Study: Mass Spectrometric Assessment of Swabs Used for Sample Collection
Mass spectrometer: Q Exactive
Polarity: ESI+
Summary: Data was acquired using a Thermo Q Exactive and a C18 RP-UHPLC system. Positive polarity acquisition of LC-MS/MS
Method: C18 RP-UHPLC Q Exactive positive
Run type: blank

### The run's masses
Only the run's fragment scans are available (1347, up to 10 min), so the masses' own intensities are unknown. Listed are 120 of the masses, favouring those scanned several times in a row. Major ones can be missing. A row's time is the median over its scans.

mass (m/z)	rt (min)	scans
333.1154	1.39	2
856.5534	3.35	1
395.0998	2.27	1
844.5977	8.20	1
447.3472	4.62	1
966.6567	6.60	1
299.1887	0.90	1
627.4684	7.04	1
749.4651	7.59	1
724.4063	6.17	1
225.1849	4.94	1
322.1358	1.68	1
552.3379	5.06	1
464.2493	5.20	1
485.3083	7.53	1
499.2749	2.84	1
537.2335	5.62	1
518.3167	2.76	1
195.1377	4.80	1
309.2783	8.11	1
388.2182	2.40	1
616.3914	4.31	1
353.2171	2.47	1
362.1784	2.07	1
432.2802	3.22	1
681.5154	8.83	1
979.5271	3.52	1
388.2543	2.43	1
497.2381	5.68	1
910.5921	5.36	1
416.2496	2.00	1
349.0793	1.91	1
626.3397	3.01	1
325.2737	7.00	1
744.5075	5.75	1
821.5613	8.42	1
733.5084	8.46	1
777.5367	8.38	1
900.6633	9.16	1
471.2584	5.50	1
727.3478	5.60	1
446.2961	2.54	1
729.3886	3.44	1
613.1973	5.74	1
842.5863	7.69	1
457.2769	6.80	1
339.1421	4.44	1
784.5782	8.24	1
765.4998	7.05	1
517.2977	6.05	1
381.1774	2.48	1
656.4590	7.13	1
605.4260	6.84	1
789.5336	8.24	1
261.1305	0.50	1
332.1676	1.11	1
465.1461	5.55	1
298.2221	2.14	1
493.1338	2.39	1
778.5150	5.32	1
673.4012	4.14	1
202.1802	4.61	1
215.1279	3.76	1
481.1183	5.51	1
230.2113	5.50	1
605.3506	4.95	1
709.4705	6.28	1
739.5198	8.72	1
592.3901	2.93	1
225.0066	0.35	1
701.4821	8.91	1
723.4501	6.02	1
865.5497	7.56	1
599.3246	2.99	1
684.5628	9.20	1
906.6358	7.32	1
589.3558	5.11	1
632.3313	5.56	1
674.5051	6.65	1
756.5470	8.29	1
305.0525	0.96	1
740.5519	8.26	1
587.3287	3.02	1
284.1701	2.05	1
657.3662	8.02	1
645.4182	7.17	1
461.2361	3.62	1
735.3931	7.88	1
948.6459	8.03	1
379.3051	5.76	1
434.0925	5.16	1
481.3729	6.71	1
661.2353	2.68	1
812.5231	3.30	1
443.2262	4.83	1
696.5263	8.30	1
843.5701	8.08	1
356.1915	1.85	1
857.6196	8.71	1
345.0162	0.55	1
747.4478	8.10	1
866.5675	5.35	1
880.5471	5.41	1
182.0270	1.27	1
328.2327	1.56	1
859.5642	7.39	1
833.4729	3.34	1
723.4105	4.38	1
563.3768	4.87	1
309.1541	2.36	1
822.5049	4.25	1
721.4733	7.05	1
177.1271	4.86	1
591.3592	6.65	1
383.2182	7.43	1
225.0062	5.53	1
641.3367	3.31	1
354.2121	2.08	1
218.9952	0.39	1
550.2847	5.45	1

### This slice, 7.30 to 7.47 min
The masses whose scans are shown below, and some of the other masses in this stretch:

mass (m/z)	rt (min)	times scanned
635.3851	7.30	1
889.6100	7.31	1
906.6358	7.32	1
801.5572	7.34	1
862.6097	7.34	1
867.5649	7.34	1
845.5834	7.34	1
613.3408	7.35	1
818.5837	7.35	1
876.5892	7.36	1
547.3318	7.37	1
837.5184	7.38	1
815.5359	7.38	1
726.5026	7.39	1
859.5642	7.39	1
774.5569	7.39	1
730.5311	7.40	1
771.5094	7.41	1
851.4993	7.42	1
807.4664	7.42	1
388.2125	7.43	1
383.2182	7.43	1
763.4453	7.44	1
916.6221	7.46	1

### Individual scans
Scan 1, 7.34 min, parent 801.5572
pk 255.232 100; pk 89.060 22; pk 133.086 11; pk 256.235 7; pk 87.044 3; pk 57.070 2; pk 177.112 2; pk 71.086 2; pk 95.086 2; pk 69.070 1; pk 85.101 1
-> [M+H]+ of C40H80O15; probably CCCCCCCCCCCCCC(=O)OCCOCCOCCOCCOCCOCCOCCOCCOCCOCCOCCOCCOCCO or a near isomer.
Fragment ions:
  255.232 C16H31O2+
  89.060 C4H9O2+

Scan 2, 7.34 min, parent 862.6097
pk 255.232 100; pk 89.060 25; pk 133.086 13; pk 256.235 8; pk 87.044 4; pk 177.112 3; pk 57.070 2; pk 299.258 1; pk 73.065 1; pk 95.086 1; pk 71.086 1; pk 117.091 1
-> [M+NH4]+ of C42H84O16; probably CCCCCCCCCCCCCC(=O)OCCOCCOCCOCCOCCOCCOCCOCCOCCOCCOCCOCCOCCOCCO or a near isomer. Likely class: Fatty Acyls.
Fragment ions:
  255.232 C16H31O2+
  89.060 C4H9O2+

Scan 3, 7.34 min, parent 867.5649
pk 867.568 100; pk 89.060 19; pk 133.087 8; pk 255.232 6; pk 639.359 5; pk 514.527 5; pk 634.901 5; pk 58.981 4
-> Comes out with scan 2, and together they fit one molecule, C42H84O16, as [M+NH4]+ there and [M+Na]+ here. [M+Na]+ of C42H84O16; probably CCCCCCCCCCCCCC(=O)OCCOCCOCCOCCOCCOCCOCCOCCOCCOCCOCCOCCOCCOCCO or a near isomer. Another ion of the same compound would help confirm this.
Fragment ions:
  867.568 precursor
  639.359 C28H56NaO14+
  255.232 C16H31O2+
  89.060 C4H9O2+

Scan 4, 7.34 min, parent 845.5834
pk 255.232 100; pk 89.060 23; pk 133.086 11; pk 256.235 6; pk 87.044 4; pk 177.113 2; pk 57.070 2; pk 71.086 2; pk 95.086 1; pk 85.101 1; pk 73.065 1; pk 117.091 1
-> Comes out with scan 2, and the two masses fit one molecule, C42H84O16, as [M+NH4]+ there and [M+H]+ here. Tentatively CCCCCCCCCCCCCC(=O)OCCOCCOCCOCCOCCOCCOCCOCCOCCOCCOCCOCCOCCOCCO or a related isomer (C42H84O16, [M+H]+).
Fragment ions:
  255.232 C16H31O2+
  89.060 C4H9O2+

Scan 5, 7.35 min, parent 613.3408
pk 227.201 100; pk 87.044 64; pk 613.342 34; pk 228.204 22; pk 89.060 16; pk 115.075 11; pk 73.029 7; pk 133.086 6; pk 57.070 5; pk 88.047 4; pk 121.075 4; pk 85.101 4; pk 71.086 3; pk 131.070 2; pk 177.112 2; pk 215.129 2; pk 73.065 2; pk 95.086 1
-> Likely HO-PEG13-OH, OCCOCCOCCOCCOCCOCCOCCOCCOCCOCCOCCOCCOCCO (C26H54O14, [M+Na]+). Another ion of the same compound would help confirm this.
Fragment ions:
  613.342 precursor
  227.201 C14H27O2+
  115.075 C6H11O2+
  89.060 C4H9O2+ (*CCOCCO)
  87.044 C4H7O2+
  73.029 C3H5O2+
  57.070 C4H9+

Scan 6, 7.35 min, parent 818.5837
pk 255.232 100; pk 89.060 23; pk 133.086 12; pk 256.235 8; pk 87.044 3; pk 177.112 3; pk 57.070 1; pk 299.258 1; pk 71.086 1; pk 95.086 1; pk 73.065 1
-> Appears at about the same time as scan 1, and together they fit one molecule, C40H80O15, as [M+H]+ there and [M+NH4]+ here. [M+NH4]+ of C40H80O15; probably CCCCCCCCCCCCCC(=O)OCCOCCOCCOCCOCCOCCOCCOCCOCCOCCOCCOCCOCCO or a near isomer.
Fragment ions:
  255.232 C16H31O2+
  89.060 C4H9O2+

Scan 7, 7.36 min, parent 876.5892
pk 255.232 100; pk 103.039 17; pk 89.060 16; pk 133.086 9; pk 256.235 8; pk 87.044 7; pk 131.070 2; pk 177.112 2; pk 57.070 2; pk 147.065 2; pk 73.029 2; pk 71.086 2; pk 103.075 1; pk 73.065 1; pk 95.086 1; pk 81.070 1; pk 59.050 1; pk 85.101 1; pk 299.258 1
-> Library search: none. No formula scored well. Fragments with one fitting formula: 103.039 C4H7O3+, 89.060 C4H9O2+, 87.044 C4H7O2+.

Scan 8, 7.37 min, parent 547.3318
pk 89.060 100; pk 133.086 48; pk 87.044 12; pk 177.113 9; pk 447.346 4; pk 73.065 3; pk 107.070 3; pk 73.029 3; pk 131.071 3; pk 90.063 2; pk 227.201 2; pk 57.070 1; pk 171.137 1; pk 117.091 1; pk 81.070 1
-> [M+H]+ of C24H50O13; probably dodecaethylene glycol, OCCOCCOCCOCCOCCOCCOCCOCCOCCOCCOCCOCCO or a near isomer. Likely class: Organooxygen compounds.
Fragment ions:
  89.060 C4H9O2+
  87.044 C4H7O2+
Ranked candidates for C24H50O13 [M+H]+:
  0.42 dodecaethylene glycol, OCCOCCOCCOCCOCCOCCOCCOCCOCCOCCOCCOCCO
  0.58 not listed

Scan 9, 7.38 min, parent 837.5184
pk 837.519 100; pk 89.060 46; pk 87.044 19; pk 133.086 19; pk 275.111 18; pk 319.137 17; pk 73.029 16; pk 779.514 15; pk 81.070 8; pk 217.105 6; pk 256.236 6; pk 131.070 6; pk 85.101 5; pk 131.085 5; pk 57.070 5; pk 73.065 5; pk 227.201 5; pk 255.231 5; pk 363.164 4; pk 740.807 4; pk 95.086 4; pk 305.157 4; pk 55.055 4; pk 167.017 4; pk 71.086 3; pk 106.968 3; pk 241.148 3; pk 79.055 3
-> C40H78NaO16+; most likely C40H78O16 as [M+Na]+. No structure assigned. Another ion of the same compound would help confirm this.
Fragment ions:
  837.519 precursor
  319.137 C12H24NaO8+
  305.157 C12H26NaO7+
  275.111 C10H20NaO7+
  227.201 C14H27O2+
  217.105 C8H18NaO5+
  131.085 C10H11+
  131.070 C6H11O3+
  95.086 C7H11+
  89.060 C4H9O2+
  87.044 C4H7O2+
  85.101 C6H13+
  81.070 C6H9+
  79.055 C6H7+
  73.065 C4H9O+
  73.029 C3H5O2+
  71.086 C5H11+
  57.070 C4H9+
  55.055 C4H7+

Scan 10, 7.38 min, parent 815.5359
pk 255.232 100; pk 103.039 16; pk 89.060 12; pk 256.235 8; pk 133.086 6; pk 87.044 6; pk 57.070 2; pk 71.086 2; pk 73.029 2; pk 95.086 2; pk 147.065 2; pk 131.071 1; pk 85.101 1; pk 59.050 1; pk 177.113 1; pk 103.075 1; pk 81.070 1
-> Elutes with scan 9, and the two masses fit one molecule, C40H78O16, as [M+Na]+ there and [M+H]+ here. That would make the ion C40H79O16+.
Fragment ions:
  255.232 C16H31O2+
  103.039 C4H7O3+
  89.060 C4H9O2+
  87.044 C4H7O2+

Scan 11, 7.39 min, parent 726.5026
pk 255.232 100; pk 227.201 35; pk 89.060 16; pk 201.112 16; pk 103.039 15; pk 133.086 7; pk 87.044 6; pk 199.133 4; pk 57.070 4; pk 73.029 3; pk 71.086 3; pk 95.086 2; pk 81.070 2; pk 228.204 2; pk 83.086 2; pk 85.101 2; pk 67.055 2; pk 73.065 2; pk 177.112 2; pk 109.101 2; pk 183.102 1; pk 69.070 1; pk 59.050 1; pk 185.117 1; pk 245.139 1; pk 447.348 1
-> C36H72NO13+; most likely C36H68O13 as [M+NH4]+. No structure assigned.
Fragment ions:
  255.232 C16H31O2+
  227.201 C14H27O2+
  201.112 C10H17O4+
  199.133 C11H19O3+
  103.039 C4H7O3+
  89.060 C4H9O2+
  87.044 C4H7O2+

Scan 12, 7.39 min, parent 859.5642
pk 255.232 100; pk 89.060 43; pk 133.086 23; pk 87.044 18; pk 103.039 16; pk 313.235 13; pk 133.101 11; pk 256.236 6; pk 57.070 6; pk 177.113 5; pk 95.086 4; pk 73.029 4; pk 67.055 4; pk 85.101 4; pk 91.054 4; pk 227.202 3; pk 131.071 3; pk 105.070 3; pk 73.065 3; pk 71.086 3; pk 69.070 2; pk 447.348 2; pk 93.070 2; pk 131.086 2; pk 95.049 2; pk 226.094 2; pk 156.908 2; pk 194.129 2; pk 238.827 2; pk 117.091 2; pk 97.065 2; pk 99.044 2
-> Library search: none. No formula scored well. Fragments with one fitting formula: 103.039 C4H7O3+, 89.060 C4H9O2+, 87.044 C4H7O2+, 57.070 C4H9+.

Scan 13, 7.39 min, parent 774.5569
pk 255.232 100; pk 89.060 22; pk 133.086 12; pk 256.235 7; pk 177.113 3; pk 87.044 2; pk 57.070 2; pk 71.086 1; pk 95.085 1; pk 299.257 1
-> [M+NH4]+ of C38H76O14; probably CCCCCCCCCCCCCC(=O)OCCOCCOCCOCCOCCOCCOCCOCCOCCOCCOCCOCCO or a near isomer.
Fragment ions:
  255.232 C16H31O2+
  89.060 C4H9O2+

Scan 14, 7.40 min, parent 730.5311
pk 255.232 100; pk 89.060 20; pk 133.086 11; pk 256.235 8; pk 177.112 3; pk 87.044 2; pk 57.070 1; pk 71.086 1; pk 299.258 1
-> [M+NH4]+ of C36H72O13; probably CCCCCCCCCCCCCC(=O)OCCOCCOCCOCCOCCOCCOCCOCCOCCOCCOCCO or a near isomer.
Fragment ions:
  255.232 C16H31O2+
  89.060 C4H9O2+

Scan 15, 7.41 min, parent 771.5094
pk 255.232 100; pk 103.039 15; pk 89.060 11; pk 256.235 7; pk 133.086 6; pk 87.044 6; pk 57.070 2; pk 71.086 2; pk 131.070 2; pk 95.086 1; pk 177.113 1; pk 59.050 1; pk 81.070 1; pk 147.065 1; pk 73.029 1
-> Best ion formula, uncertain: C38H75O15+.
Fragment ions:
  255.232 C16H31O2+
  103.039 C4H7O3+
  89.060 C4H9O2+
  87.044 C4H7O2+
Ranked candidates for C38H74O15 [M+H]+:
  0.19 CCCCCCCCCCCCCC(=O)OCCOCCOCCOCCOCCOCCOCCOCCOCCOCCOCCOCC(=O)O (in silico)
  0.81 not listed

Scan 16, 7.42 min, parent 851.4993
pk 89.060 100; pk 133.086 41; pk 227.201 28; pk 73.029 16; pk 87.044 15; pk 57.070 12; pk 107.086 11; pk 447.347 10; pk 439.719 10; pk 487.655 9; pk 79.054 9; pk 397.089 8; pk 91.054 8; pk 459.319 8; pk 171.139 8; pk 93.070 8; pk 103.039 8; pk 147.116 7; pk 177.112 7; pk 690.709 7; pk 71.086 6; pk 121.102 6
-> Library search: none. No formula scored well. Fragments with one fitting formula: 171.139 C10H19O2+, 121.102 C9H13+, 107.086 C8H11+, 103.039 C4H7O3+, 93.070 C7H9+, 91.054 C7H7+, 89.060 C4H9O2+, 87.044 C4H7O2+, 79.054 C6H7+, 73.029 C3H5O2+, 71.086 C5H11+, 57.070 C4H9+.

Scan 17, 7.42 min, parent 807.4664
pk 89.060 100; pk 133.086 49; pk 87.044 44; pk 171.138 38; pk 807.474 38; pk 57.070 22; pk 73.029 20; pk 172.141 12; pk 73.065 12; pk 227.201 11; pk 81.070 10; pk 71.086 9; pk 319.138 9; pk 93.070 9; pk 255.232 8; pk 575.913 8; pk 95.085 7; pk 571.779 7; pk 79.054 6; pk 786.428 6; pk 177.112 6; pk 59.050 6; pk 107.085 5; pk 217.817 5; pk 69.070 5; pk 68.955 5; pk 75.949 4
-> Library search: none. No formula scored well. Fragments with one fitting formula: 107.085 C8H11+, 95.085 C7H11+, 93.070 C7H9+, 89.060 C4H9O2+, 87.044 C4H7O2+, 81.070 C6H9+, 79.054 C6H7+, 73.065 C4H9O+, 73.029 C3H5O2+, 71.086 C5H11+, 69.070 C5H9+, 59.050 C3H7O+, 57.070 C4H9+.

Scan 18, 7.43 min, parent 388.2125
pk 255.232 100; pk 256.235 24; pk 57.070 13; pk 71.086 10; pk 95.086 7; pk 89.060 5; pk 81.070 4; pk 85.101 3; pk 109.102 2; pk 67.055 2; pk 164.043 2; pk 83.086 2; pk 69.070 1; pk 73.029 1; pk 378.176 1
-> Best ion formula, uncertain: C22H30NO5+. This spectrum alone may not be enough to confirm it. Much of the strong signal is not assigned to this ion.

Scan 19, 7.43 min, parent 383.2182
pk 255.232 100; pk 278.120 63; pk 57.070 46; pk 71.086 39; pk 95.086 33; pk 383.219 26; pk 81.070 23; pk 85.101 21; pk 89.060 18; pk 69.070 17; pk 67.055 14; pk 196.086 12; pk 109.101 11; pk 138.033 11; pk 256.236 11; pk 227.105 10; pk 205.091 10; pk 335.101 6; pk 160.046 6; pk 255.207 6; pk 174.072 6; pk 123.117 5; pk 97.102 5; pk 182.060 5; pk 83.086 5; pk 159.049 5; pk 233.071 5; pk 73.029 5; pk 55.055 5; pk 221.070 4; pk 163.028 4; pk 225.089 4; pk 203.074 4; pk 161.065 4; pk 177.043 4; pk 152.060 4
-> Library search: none. No formula scored well. Fragments with one fitting formula: 123.117 C9H15+, 109.101 C8H13+, 97.102 C7H13+, 95.086 C7H11+, 89.060 C4H9O2+, 85.101 C6H13+, 83.086 C6H11+, 81.070 C6H9+, 71.086 C5H11+, 69.070 C5H9+, 67.055 C5H7+, 57.070 C4H9+.

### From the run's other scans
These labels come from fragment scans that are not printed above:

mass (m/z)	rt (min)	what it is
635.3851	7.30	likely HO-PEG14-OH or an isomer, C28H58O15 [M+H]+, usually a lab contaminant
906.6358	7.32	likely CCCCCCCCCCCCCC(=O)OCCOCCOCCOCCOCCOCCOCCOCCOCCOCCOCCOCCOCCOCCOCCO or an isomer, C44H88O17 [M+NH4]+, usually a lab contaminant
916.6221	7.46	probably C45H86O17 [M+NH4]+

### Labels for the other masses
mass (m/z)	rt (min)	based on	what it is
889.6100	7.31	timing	probably [M+H]+ of the molecule that gives 906.6358 (C44H88O17), usually a lab contaminant
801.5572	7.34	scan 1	likely CCCCCCCCCCCCCC(=O)OCCOCCOCCOCCOCCOCCOCCOCCOCCOCCOCCOCCOCCO or an isomer, C40H80O15 [M+H]+, usually a lab contaminant
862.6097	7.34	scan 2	likely CCCCCCCCCCCCCC(=O)OCCOCCOCCOCCOCCOCCOCCOCCOCCOCCOCCOCCOCCOCCO or an isomer, C42H84O16 [M+NH4]+, usually a lab contaminant
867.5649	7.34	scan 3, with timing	probably [M+Na]+ of the molecule that gives 862.6097 (C42H84O16), usually a lab contaminant
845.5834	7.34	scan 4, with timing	probably [M+H]+ of the molecule that gives 862.6097 (C42H84O16), usually a lab contaminant
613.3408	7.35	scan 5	likely HO-PEG13-OH, C26H54O14 [M+Na]+, usually a lab contaminant
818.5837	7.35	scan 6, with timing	probably [M+NH4]+ of the molecule that gives 801.5572 (C40H80O15), usually a lab contaminant
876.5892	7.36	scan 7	unassigned
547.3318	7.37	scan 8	likely dodecaethylene glycol or an isomer, C24H50O13 [M+H]+, usually a lab contaminant
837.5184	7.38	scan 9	probably C40H78O16 [M+Na]+, in a PEG-type series, so probably a contaminant
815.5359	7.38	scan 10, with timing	probably [M+H]+ of the molecule that gives 837.5184 (C40H78O16), in a PEG-type series, so probably a contaminant
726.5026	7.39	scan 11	probably C36H68O13 [M+NH4]+
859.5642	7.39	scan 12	unassigned
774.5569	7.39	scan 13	likely CCCCCCCCCCCCCC(=O)OCCOCCOCCOCCOCCOCCOCCOCCOCCOCCOCCOCCO or an isomer, C38H76O14 [M+NH4]+, usually a lab contaminant
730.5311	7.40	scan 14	likely CCCCCCCCCCCCCC(=O)OCCOCCOCCOCCOCCOCCOCCOCCOCCOCCOCCO or an isomer, C36H72O13 [M+NH4]+, usually a lab contaminant
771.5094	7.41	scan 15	tentatively C38H75O15+
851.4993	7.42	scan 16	unassigned
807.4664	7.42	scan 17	unassigned
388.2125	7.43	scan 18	tentatively C22H30NO5+ (the spectrum may be mixed)
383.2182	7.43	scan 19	unassigned
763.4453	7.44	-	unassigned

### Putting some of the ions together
- At 7.32 min, 2 masses probably come from one molecule, likely CCCCCCCCCCCCCC(=O)OCCOCCOCCOCCOCCOCCOCCOCCOCCOCCOCCOCCOCCOCCOCCO or an isomer (C44H88O17), usually a lab contaminant: 906.6358 [M+NH4]+ and 889.6100 [M+H]+.
- At 7.34 min, 2 masses probably come from one molecule, likely CCCCCCCCCCCCCC(=O)OCCOCCOCCOCCOCCOCCOCCOCCOCCOCCOCCOCCOCCO or an isomer (C40H80O15), usually a lab contaminant: 801.5572 [M+H]+ and 818.5837 [M+NH4]+.
- At 7.34 min, 3 masses probably come from one molecule, likely CCCCCCCCCCCCCC(=O)OCCOCCOCCOCCOCCOCCOCCOCCOCCOCCOCCOCCOCCOCCO or an isomer (C42H84O16), usually a lab contaminant: 862.6097 [M+NH4]+, 845.5834 [M+H]+ and 867.5649 [M+Na]+.
- At 7.38 min, 2 masses probably come from one molecule, C40H78O16, in a PEG-type series, so probably a contaminant: 837.5184 [M+Na]+ and 815.5359 [M+H]+.